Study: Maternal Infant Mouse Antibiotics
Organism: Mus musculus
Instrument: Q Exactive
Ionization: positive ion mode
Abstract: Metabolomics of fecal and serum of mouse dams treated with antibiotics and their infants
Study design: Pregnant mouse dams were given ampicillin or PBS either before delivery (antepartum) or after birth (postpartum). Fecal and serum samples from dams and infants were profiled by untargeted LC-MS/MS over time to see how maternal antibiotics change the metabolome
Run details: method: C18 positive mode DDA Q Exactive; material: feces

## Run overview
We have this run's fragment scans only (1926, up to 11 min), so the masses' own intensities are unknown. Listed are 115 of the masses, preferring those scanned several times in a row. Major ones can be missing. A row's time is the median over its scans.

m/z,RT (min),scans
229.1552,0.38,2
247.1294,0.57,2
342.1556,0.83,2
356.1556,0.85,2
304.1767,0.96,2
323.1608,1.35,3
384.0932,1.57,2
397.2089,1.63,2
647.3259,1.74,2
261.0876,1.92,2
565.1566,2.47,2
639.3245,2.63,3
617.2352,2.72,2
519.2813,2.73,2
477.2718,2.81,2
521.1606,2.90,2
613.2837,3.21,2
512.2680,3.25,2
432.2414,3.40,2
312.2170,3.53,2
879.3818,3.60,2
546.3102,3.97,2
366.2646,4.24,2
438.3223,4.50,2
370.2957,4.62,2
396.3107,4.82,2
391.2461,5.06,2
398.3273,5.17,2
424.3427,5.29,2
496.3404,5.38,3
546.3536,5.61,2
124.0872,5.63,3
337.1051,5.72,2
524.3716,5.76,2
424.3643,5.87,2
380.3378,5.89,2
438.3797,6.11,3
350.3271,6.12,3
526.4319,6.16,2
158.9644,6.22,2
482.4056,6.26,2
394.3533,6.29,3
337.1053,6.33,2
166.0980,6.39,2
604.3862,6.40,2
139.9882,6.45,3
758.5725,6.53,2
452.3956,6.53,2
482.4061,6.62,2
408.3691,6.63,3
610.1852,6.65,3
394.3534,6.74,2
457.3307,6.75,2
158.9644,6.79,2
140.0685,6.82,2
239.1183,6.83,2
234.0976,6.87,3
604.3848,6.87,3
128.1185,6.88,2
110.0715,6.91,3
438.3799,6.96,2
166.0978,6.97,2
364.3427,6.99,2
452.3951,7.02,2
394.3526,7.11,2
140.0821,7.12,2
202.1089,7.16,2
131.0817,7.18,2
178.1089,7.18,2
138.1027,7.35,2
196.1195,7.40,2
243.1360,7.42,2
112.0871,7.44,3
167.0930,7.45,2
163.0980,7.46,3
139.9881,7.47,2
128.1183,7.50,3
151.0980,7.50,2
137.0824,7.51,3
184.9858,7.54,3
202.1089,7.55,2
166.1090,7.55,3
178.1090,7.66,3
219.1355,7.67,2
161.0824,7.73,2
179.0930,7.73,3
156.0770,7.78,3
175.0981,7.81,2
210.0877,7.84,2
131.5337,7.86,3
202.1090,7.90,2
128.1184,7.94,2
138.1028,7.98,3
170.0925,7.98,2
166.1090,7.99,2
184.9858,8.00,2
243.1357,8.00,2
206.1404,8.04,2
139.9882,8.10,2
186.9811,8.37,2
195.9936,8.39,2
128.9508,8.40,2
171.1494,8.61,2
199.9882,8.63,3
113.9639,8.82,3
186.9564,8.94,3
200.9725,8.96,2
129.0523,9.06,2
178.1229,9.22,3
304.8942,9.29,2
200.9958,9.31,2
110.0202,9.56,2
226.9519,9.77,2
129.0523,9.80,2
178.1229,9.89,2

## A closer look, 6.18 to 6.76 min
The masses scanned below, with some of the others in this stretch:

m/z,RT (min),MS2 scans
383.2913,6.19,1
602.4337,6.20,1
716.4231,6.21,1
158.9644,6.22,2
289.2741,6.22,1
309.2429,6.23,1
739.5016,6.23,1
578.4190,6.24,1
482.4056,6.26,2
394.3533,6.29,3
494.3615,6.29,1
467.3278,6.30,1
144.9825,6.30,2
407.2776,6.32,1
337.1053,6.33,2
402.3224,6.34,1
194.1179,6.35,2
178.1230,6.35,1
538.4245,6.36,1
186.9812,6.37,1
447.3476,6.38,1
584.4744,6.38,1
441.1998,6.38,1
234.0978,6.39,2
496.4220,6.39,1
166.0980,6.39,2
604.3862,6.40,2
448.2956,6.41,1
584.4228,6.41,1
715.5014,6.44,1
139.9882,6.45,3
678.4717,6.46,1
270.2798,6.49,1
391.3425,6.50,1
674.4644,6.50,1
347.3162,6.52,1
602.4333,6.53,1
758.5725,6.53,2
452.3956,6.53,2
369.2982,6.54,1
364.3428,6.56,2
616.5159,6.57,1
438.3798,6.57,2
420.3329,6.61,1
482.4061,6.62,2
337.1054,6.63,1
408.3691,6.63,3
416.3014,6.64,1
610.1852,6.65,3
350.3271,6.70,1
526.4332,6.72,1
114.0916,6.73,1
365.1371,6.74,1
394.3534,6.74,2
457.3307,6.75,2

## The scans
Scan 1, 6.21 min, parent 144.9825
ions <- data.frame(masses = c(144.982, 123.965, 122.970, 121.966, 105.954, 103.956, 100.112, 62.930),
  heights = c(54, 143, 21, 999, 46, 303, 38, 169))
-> Likely inorganic or metal-containing ion. Estimated probability 0.80.

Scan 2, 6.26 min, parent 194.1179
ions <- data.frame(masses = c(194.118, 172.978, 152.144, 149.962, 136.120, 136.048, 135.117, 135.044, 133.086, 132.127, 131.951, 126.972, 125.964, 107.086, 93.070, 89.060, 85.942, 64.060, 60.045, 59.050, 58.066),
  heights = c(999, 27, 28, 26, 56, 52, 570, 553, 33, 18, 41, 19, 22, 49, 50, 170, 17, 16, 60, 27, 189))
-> Ion formula probably C11H16NO2+. Estimated probability 0.80.
Peak formulas, by exact mass:
- 58.066 = C3H8N+
- 59.050 = C3H7O+
- 60.045 = C2H6NO+
- 93.070 = C7H9+
- 107.086 = C8H11+ (C3H5NO2 lost)
- 135.044 = C8H7O2+ (C3H9N lost)
- 135.117 = C10H15+ (CHNO2 lost)
- 194.118 = precursor

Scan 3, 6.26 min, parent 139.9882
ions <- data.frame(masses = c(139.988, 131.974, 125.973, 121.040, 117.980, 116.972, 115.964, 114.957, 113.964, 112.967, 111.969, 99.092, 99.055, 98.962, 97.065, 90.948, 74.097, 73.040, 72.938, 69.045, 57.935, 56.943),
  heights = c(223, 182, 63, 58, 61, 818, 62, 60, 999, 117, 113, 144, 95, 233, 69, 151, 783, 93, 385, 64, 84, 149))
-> Likely inorganic or metal-containing ion. Estimated probability 0.80.

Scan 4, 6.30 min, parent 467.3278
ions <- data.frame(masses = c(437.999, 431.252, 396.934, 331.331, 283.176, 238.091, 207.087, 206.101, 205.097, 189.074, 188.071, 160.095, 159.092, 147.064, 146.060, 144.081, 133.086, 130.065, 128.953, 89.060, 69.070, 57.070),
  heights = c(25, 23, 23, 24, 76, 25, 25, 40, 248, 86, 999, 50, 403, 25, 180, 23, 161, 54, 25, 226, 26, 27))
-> A weak lead: FA 18:2 amide of tryptophan, C29H42N2O3, [M+H]+. Estimated probability 0.64.
Peak formulas, by exact mass:
- 130.065 = C9H8N+
- 146.060 = C9H8NO+
- 159.092 = C10H11N2+
- 188.071 = C11H10NO2+
- 205.097 = C11H13N2O2+

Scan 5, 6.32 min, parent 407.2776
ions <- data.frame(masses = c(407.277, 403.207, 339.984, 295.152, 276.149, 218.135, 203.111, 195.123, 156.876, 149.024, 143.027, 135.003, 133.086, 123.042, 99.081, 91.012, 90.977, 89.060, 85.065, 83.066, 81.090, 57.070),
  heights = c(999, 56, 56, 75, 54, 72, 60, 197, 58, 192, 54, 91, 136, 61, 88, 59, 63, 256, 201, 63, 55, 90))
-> Ion formula probably C22H40NaO5+. Another ion of the same compound would help confirm this.

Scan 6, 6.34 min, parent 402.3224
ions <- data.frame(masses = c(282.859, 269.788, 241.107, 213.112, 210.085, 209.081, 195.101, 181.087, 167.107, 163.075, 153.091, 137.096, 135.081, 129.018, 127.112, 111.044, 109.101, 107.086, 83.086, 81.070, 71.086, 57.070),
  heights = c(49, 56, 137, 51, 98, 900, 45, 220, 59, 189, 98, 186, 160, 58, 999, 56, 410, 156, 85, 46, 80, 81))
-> Ion formula probably C22H44NO5+. This scan alone may not settle the call. Estimated probability 0.72.
Peak formulas, by exact mass:
- 57.070 = C4H9+
- 71.086 = C5H11+
- 81.070 = C6H9+
- 83.086 = C6H11+
- 107.086 = C8H11+
- 109.101 = C8H13+
- 111.044 = C6H7O2+
- 127.112 = C8H15O+
- 129.018 = C5H5O4+
- 135.081 = C9H11O+
- 137.096 = C9H13O+
- 153.091 = C9H13O2+
- 163.075 = C10H11O2+
- 167.107 = C10H15O2+
- 181.087 = C10H13O3+
- 195.101 = C11H15O3+
- 213.112 = C11H17O4+

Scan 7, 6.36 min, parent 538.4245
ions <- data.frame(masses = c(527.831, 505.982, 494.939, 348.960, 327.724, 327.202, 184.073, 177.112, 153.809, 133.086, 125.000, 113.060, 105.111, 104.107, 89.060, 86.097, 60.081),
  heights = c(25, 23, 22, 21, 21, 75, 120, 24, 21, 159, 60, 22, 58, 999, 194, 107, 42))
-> C28H61NO6P+; most likely C28H60NO6P as [M+H]+. No structure assigned. Estimated probability 0.92. Class: Glycerophospholipids.
Chance of each structure for C28H60NO6P [M+H]+:
- CC(C)CCCC(C)CCCC(C)CCCC(C)CCC(OP(=O)([O-])OCC[N+](C)(C)C)C(O)CO (0.06)
- CCCCCCCCCCCCCCCCCCOCC(COP(=O)([O-])OCC[N+](C)(C)C)OCC (0.05)
- CC(C)CCCC(C)CCCC(C)CCCC(C)CCOCC(O)COP(=O)([O-])OCC[N+](C)(C)C (in silico) (0.03)
- none of these (0.86)
Peak formulas, by exact mass:
- 60.081 = C3H10N+
- 86.097 = C5H12N+
- 104.107 = C5H14NO+
- 125.000 = C2H6O4P+
- 184.073 = C5H15NO4P+

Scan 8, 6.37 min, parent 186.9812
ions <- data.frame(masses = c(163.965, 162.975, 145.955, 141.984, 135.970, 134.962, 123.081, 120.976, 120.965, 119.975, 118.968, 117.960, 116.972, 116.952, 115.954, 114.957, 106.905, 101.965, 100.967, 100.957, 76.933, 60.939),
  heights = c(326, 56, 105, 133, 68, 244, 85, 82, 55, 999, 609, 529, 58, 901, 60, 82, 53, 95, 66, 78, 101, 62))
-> Likely inorganic or metal-containing ion. Estimated probability 0.80.

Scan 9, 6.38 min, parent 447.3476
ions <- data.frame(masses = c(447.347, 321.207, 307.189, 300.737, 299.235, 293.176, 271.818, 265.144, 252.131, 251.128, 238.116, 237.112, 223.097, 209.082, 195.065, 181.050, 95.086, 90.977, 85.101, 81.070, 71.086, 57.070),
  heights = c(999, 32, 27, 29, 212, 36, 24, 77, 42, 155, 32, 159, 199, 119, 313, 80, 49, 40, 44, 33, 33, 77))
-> The ion is C28H47O4+. This scan alone may not settle the call. Estimated probability 0.91.
Peak formulas, by exact mass:
- 57.070 = C4H9+
- 71.086 = C5H11+
- 81.070 = C6H9+
- 85.101 = C6H13+
- 95.086 = C7H11+
- 181.050 = C9H9O4+
- 195.065 = C10H11O4+
- 209.082 = C11H13O4+
- 223.097 = C12H15O4+
- 237.112 = C13H17O4+
- 251.128 = C14H19O4+
- 265.144 = C15H21O4+
- 293.176 = C17H25O4+
- 321.207 = C19H29O4+
- 447.347 = precursor

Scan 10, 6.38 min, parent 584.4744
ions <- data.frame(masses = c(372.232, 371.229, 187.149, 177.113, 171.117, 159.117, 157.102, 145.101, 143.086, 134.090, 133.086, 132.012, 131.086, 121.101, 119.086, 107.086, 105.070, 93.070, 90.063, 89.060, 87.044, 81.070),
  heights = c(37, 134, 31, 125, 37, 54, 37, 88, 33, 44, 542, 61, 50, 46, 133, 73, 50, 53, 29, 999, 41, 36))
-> Tentatively CCCCCCCCCCCCCCOCCOCCOCCOCCOCCOCCOCCOCCO or a related isomer (C30H62O9, [M+NH4]+). Estimated probability 0.55. Class: Organooxygen compounds.
Peak formulas, by exact mass:
- 87.044 = C4H7O2+
- 89.060 = C4H9O2+
- 93.070 = C7H9+
- 105.070 = C8H9+
- 107.086 = C8H11+
- 119.086 = C9H11+
- 121.101 = C9H13+
- 131.086 = C10H11+
- 133.086 = C6H13O3+
- 145.101 = C11H13+
- 159.117 = C12H15+
- 177.113 = C8H17O4+
- 371.229 = C16H35O9+

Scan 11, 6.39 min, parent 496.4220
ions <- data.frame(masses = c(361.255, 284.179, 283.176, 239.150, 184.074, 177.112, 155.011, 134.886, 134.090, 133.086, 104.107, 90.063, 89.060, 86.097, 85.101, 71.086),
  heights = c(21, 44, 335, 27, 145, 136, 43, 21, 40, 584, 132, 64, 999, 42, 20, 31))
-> C26H58NO7+; most likely C26H54O7 as [M+NH4]+. No structure assigned. Estimated probability 0.88.
Peak formulas, by exact mass:
- 283.176 = C12H27O7+

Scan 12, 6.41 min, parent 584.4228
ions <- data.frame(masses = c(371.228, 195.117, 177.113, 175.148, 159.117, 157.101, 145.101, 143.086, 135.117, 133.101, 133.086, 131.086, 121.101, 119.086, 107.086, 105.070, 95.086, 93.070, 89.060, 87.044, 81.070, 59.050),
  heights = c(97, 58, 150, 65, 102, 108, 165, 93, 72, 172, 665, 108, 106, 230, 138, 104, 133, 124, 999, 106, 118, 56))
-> Small ions: 159.117 C12H15+, 157.101 C12H13+, 145.101 C11H13+, 143.086 C11H11+, 135.117 C10H15+, 133.101 C10H13+, 133.086 C6H13O3+, 131.086 C10H11+, 121.101 C9H13+, 119.086 C9H11+, 107.086 C8H11+, 105.070 C8H9+, 95.086 C7H11+, 93.070 C7H9+, 89.060 C4H9O2+, 87.044 C4H7O2+, 81.070 C6H9+, 59.050 C3H7O+. Often a marker: 133.086 (polyethylene glycol unit), 89.060 (polyethylene glycol unit); isomers are possible. Formula: undetermined. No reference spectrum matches.

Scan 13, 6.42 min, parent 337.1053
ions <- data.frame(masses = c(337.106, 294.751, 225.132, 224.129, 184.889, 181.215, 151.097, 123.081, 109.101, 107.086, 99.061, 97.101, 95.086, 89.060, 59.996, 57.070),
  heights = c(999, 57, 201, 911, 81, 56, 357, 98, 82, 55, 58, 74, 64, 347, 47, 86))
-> Ion formula probably C18H18NaO5+. This scan alone may not settle the call.

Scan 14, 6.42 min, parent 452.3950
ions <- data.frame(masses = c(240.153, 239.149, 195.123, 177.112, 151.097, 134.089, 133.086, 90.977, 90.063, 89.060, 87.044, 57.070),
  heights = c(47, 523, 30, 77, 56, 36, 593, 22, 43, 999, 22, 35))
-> Likely CCCCCCCCCCCCCCOCCOCCOCCOCCOCCO or a close isomer (C24H50O6, [M+NH4]+). Estimated probability 0.75. Class: Organooxygen compounds.
Peak formulas, by exact mass:
- 151.097 = C6H15O4+
- 239.149 = C10H23O6+

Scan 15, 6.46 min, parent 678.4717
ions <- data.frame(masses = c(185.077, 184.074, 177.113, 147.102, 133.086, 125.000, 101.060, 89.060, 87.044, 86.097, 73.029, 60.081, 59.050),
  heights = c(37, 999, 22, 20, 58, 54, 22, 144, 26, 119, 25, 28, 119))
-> A weak lead: PC 27:1;O, C35H69NO9P, [M]+. Estimated probability 0.52.
Peak formulas, by exact mass:
- 59.050 = C3H7O+
- 86.097 = C5H12N+
- 125.000 = C2H6O4P+
- 184.074 = C5H15NO4P+

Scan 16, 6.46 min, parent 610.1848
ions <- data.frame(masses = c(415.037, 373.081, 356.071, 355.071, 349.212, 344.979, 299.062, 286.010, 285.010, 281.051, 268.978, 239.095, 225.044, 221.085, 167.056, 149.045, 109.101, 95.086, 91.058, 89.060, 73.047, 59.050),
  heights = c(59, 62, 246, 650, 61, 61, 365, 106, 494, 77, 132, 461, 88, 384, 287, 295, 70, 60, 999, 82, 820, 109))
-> Likely siloxane background ion. Estimated probability 0.95.

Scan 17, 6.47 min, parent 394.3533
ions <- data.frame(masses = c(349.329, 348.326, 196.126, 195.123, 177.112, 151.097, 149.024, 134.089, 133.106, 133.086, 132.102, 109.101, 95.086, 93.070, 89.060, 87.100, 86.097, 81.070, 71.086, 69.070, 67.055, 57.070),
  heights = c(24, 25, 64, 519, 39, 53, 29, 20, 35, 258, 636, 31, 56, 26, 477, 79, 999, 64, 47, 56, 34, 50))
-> Ion formula probably C21H48NO5+. Estimated probability 0.60.
Peak formulas, by exact mass:
- 57.070 = C4H9+
- 69.070 = C5H9+
- 71.086 = C5H11+
- 81.070 = C6H9+
- 95.086 = C7H11+
- 151.097 = C6H15O4+
- 195.123 = C8H19O5+

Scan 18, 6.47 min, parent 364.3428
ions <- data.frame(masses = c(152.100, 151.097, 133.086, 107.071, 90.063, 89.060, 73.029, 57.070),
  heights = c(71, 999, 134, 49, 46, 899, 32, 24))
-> Tentatively 2-[2-(2-tetradecoxyethoxy)ethoxy]ethanol, CCCCCCCCCCCCCCOCCOCCOCCO or a related isomer (C20H42O4, [M+NH4]+). Estimated probability 0.59. Class: Organooxygen compounds.
Peak formulas, by exact mass:
- 107.071 = C4H11O3+
- 151.097 = C6H15O4+

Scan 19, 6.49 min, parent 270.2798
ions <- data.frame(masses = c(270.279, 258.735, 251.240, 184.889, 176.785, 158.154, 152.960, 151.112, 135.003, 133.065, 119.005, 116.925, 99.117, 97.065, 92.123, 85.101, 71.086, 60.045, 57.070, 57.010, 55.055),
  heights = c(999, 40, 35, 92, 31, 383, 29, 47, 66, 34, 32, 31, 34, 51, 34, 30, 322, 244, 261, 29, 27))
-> C17H36NO+; most likely C17H35NO as [M+H]+. No structure assigned. Estimated probability 0.89.
Chance of each structure for C17H35NO [M+H]+:
- N,N-bis(2-ethylhexyl)formamide, CCCCC(CC)CN(C=O)CC(CC)CCCC (0.27)
- N,N-dioctylformamide, CCCCCCCCN(C=O)CCCCCCCC (0.06)
- N-octylnonanamide, CCCCCCCCNC(=O)CCCCCCCC (0.04)
- none of these (0.63)
Peak formulas, by exact mass:
- 55.055 = C4H7+
- 57.070 = C4H9+
- 60.045 = C2H6NO+
- 71.086 = C5H11+
- 85.101 = C6H13+
- 97.065 = C6H9O+
- 99.117 = C7H15+
- 158.154 = C9H20NO+
- 270.279 = precursor

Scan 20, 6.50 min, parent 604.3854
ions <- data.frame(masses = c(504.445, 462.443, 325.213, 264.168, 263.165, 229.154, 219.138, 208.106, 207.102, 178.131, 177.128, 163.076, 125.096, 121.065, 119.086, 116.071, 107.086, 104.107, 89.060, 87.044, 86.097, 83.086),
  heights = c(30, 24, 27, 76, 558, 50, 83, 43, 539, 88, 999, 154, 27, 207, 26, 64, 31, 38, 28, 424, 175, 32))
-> [M+NH4]+ of C34H50O8, probably Cc1cc(CCC(=O)OCCOCCOCCOC(=O)CCc2cc(C)c(O)c(C(C)(C)C)c2)cc(C(C)(C)C)c1O. Estimated probability 0.84. Class: Benzene and substituted derivatives.
Chance of each structure for C34H50O8 [M+NH4]+:
- Cc1cc(CCC(=O)OCCOCCOCCOC(=O)CCc2cc(C)c(O)c(C(C)(C)C)c2)cc(C(C)(C)C)c1O (0.84)
- none of these (0.16)
Peak formulas, by exact mass:
- 87.044 = C4H7O2+
- 121.065 = C8H9O+
- 163.076 = C10H11O2+
- 177.128 = C12H17O+ from *Cc1cc(C)c(O)c(C(C)(C)C)c1
- 207.102 = C12H15O3+
- 219.138 = C14H19O2+ from *C(=O)CCc1cc(C)c(O)c(C(C)(C)C)c1
- 263.165 = C16H23O3+ from *CCOC(=O)CCc1cc(C)c(O)c(C(C)(C)C)c1

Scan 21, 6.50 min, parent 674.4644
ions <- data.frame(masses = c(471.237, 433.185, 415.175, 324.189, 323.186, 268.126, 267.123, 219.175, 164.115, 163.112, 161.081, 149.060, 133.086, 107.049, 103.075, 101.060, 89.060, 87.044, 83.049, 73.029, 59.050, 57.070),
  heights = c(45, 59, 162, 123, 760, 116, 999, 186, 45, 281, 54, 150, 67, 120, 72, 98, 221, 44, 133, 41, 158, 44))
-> C39H64NO8+; most likely C39H60O8 as [M+NH4]+. No structure assigned. Estimated probability 0.93. Class: Benzene and substituted derivatives.
Chance of each structure for C39H60O8 [M+NH4]+:
- CC(C)(C)c1cc(CCC(=O)OCC(CO)(CO)COC(=O)CCc2cc(C(C)(C)C)c(O)c(C(C)(C)C)c2)cc(C(C)(C)C)c1O (0.60)
- none of these (0.40)
Peak formulas, by exact mass:
- 57.070 = C4H9+
- 59.050 = C3H7O+
- 73.029 = C3H5O2+
- 83.049 = C5H7O+
- 87.044 = C4H7O2+
- 101.060 = C5H9O2+
- 103.075 = C5H11O2+
- 107.049 = C7H7O+
- 149.060 = C9H9O2+
- 161.081 = C7H13O4+
- 163.112 = C11H15O+
- 219.175 = C15H23O+
- 267.123 = C14H19O5+
- 323.186 = C18H27O5+

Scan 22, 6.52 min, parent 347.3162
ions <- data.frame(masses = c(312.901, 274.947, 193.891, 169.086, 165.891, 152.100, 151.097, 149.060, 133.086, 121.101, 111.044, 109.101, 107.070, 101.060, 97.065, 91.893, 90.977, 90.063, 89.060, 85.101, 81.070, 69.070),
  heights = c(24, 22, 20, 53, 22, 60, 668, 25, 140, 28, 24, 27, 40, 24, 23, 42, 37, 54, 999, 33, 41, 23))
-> Appears at about the same time as scan 18, and together they fit one molecule, C20H42O4, as [M+NH4]+ there and [M+H]+ here. Likely 2-[2-(2-tetradecoxyethoxy)ethoxy]ethanol, CCCCCCCCCCCCCCOCCOCCOCCO or a close isomer (C20H42O4, [M+H]+). Estimated probability 0.73. Class: Organooxygen compounds.
Peak formulas, by exact mass:
- 81.070 = C6H9+
- 107.070 = C4H11O3+
- 151.097 = C6H15O4+

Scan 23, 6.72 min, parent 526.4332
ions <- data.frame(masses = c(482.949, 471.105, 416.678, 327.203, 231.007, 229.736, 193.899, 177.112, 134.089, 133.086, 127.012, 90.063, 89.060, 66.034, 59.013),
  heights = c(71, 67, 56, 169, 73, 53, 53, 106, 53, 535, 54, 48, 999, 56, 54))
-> C27H60NO8+; most likely C27H56O8 as [M+NH4]+. No structure assigned. Estimated probability 0.95. Class: Organooxygen compounds.
Chance of each structure for C27H56O8 [M+NH4]+:
- CCCCCCCCCCCCCOCCOCCOCCOCCOCCOCCOCCO (0.19)
- CCCCCCCCCCCC(C)OCCOCCOCCOCCOCCOCCOCCO (in silico) (0.10)
- none of these (0.71)
Peak formulas, by exact mass:
- 59.013 = C2H3O2+
- 327.203 = C14H31O8+

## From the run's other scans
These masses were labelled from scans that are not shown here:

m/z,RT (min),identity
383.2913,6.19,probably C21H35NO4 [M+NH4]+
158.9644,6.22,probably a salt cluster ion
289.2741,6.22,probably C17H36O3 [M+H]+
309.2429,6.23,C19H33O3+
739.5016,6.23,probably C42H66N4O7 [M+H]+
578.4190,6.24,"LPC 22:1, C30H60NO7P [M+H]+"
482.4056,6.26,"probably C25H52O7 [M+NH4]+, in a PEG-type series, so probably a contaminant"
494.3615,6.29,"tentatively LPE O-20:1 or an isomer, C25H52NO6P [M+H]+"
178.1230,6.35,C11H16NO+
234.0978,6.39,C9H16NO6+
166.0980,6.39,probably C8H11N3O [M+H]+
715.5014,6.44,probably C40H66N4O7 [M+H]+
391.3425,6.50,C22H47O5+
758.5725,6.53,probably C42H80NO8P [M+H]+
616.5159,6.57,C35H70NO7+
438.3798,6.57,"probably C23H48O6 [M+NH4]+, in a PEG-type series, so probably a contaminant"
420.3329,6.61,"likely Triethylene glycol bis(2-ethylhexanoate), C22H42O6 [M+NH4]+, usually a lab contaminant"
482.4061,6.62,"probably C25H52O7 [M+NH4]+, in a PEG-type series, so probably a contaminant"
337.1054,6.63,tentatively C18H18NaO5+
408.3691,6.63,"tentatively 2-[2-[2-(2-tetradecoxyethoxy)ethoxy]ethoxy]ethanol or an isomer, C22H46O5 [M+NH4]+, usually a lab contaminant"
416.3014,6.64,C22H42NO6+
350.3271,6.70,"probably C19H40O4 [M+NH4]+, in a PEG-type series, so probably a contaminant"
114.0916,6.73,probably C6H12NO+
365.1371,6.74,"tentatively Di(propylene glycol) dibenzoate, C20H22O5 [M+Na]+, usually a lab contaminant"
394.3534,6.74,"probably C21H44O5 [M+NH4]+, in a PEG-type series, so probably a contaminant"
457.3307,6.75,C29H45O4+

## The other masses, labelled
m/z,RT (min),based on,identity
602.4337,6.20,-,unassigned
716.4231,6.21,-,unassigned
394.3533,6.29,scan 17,"tentatively C21H48NO5+, in a PEG-type series, so probably a contaminant"
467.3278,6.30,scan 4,"tentatively FA 18:2 amide of tryptophan, C29H42N2O3 [M+H]+"
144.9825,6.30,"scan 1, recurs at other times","probably an inorganic or metal-containing ion (perhaps background, or a peak's tail)"
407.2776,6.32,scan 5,tentatively C22H40NaO5+
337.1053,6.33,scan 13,tentatively C18H18NaO5+
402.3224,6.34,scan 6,tentatively C22H44NO5+
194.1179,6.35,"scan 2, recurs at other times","tentatively C11H16NO2+ (perhaps background, or a peak's tail)"
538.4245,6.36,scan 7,probably C28H60NO6P [M+H]+
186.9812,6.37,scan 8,probably an inorganic or metal-containing ion
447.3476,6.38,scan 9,probably C28H47O4+
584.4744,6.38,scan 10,"tentatively CCCCCCCCCCCCCCOCCOCCOCCOCCOCCOCCOCCOCCO or an isomer, C30H62O9 [M+NH4]+, usually a lab contaminant"
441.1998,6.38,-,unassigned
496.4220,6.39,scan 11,probably C26H54O7 [M+NH4]+
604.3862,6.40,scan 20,"likely Cc1cc(CCC(=O)OCCOCCOCCOC(=O)CCc2cc(C)c(O)c(C(C)(C)C)c2)cc(C(C)(C)C)c1O, C34H50O8 [M+NH4]+, usually a lab contaminant"
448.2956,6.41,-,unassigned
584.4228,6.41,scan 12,unassigned
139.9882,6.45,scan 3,probably an inorganic or metal-containing ion
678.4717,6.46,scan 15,"tentatively PC 27:1;O, C35H69NO9P [M]+"
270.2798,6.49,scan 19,probably C17H35NO [M+H]+
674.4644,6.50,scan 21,probably C39H60O8 [M+NH4]+
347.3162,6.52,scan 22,"likely 2-[2-(2-tetradecoxyethoxy)ethoxy]ethanol or an isomer, C20H42O4 [M+H]+, usually a lab contaminant"
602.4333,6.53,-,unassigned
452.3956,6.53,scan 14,"likely CCCCCCCCCCCCCCOCCOCCOCCOCCOCCO or an isomer, C24H50O6 [M+NH4]+, usually a lab contaminant"
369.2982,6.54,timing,"probably [M+Na]+ of the molecule that gives 347.3162 (likely 2-[2-(2-tetradecoxyethoxy)ethoxy]ethanol or an isomer), usually a lab contaminant"
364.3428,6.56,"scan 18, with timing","probably [M+NH4]+ of the molecule that gives 347.3162 (likely 2-[2-(2-tetradecoxyethoxy)ethoxy]ethanol or an isomer), usually a lab contaminant"
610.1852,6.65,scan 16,probably a siloxane background ion
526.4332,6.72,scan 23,"probably C27H56O8 [M+NH4]+, in a PEG-type series, so probably a contaminant"

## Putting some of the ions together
- At 6.52 min, 3 masses probably come from one molecule, likely 2-[2-(2-tetradecoxyethoxy)ethoxy]ethanol or an isomer (C20H42O4), usually a lab contaminant: 347.3162 [M+H]+, 369.2982 [M+Na]+ and 364.3428 [M+NH4]+.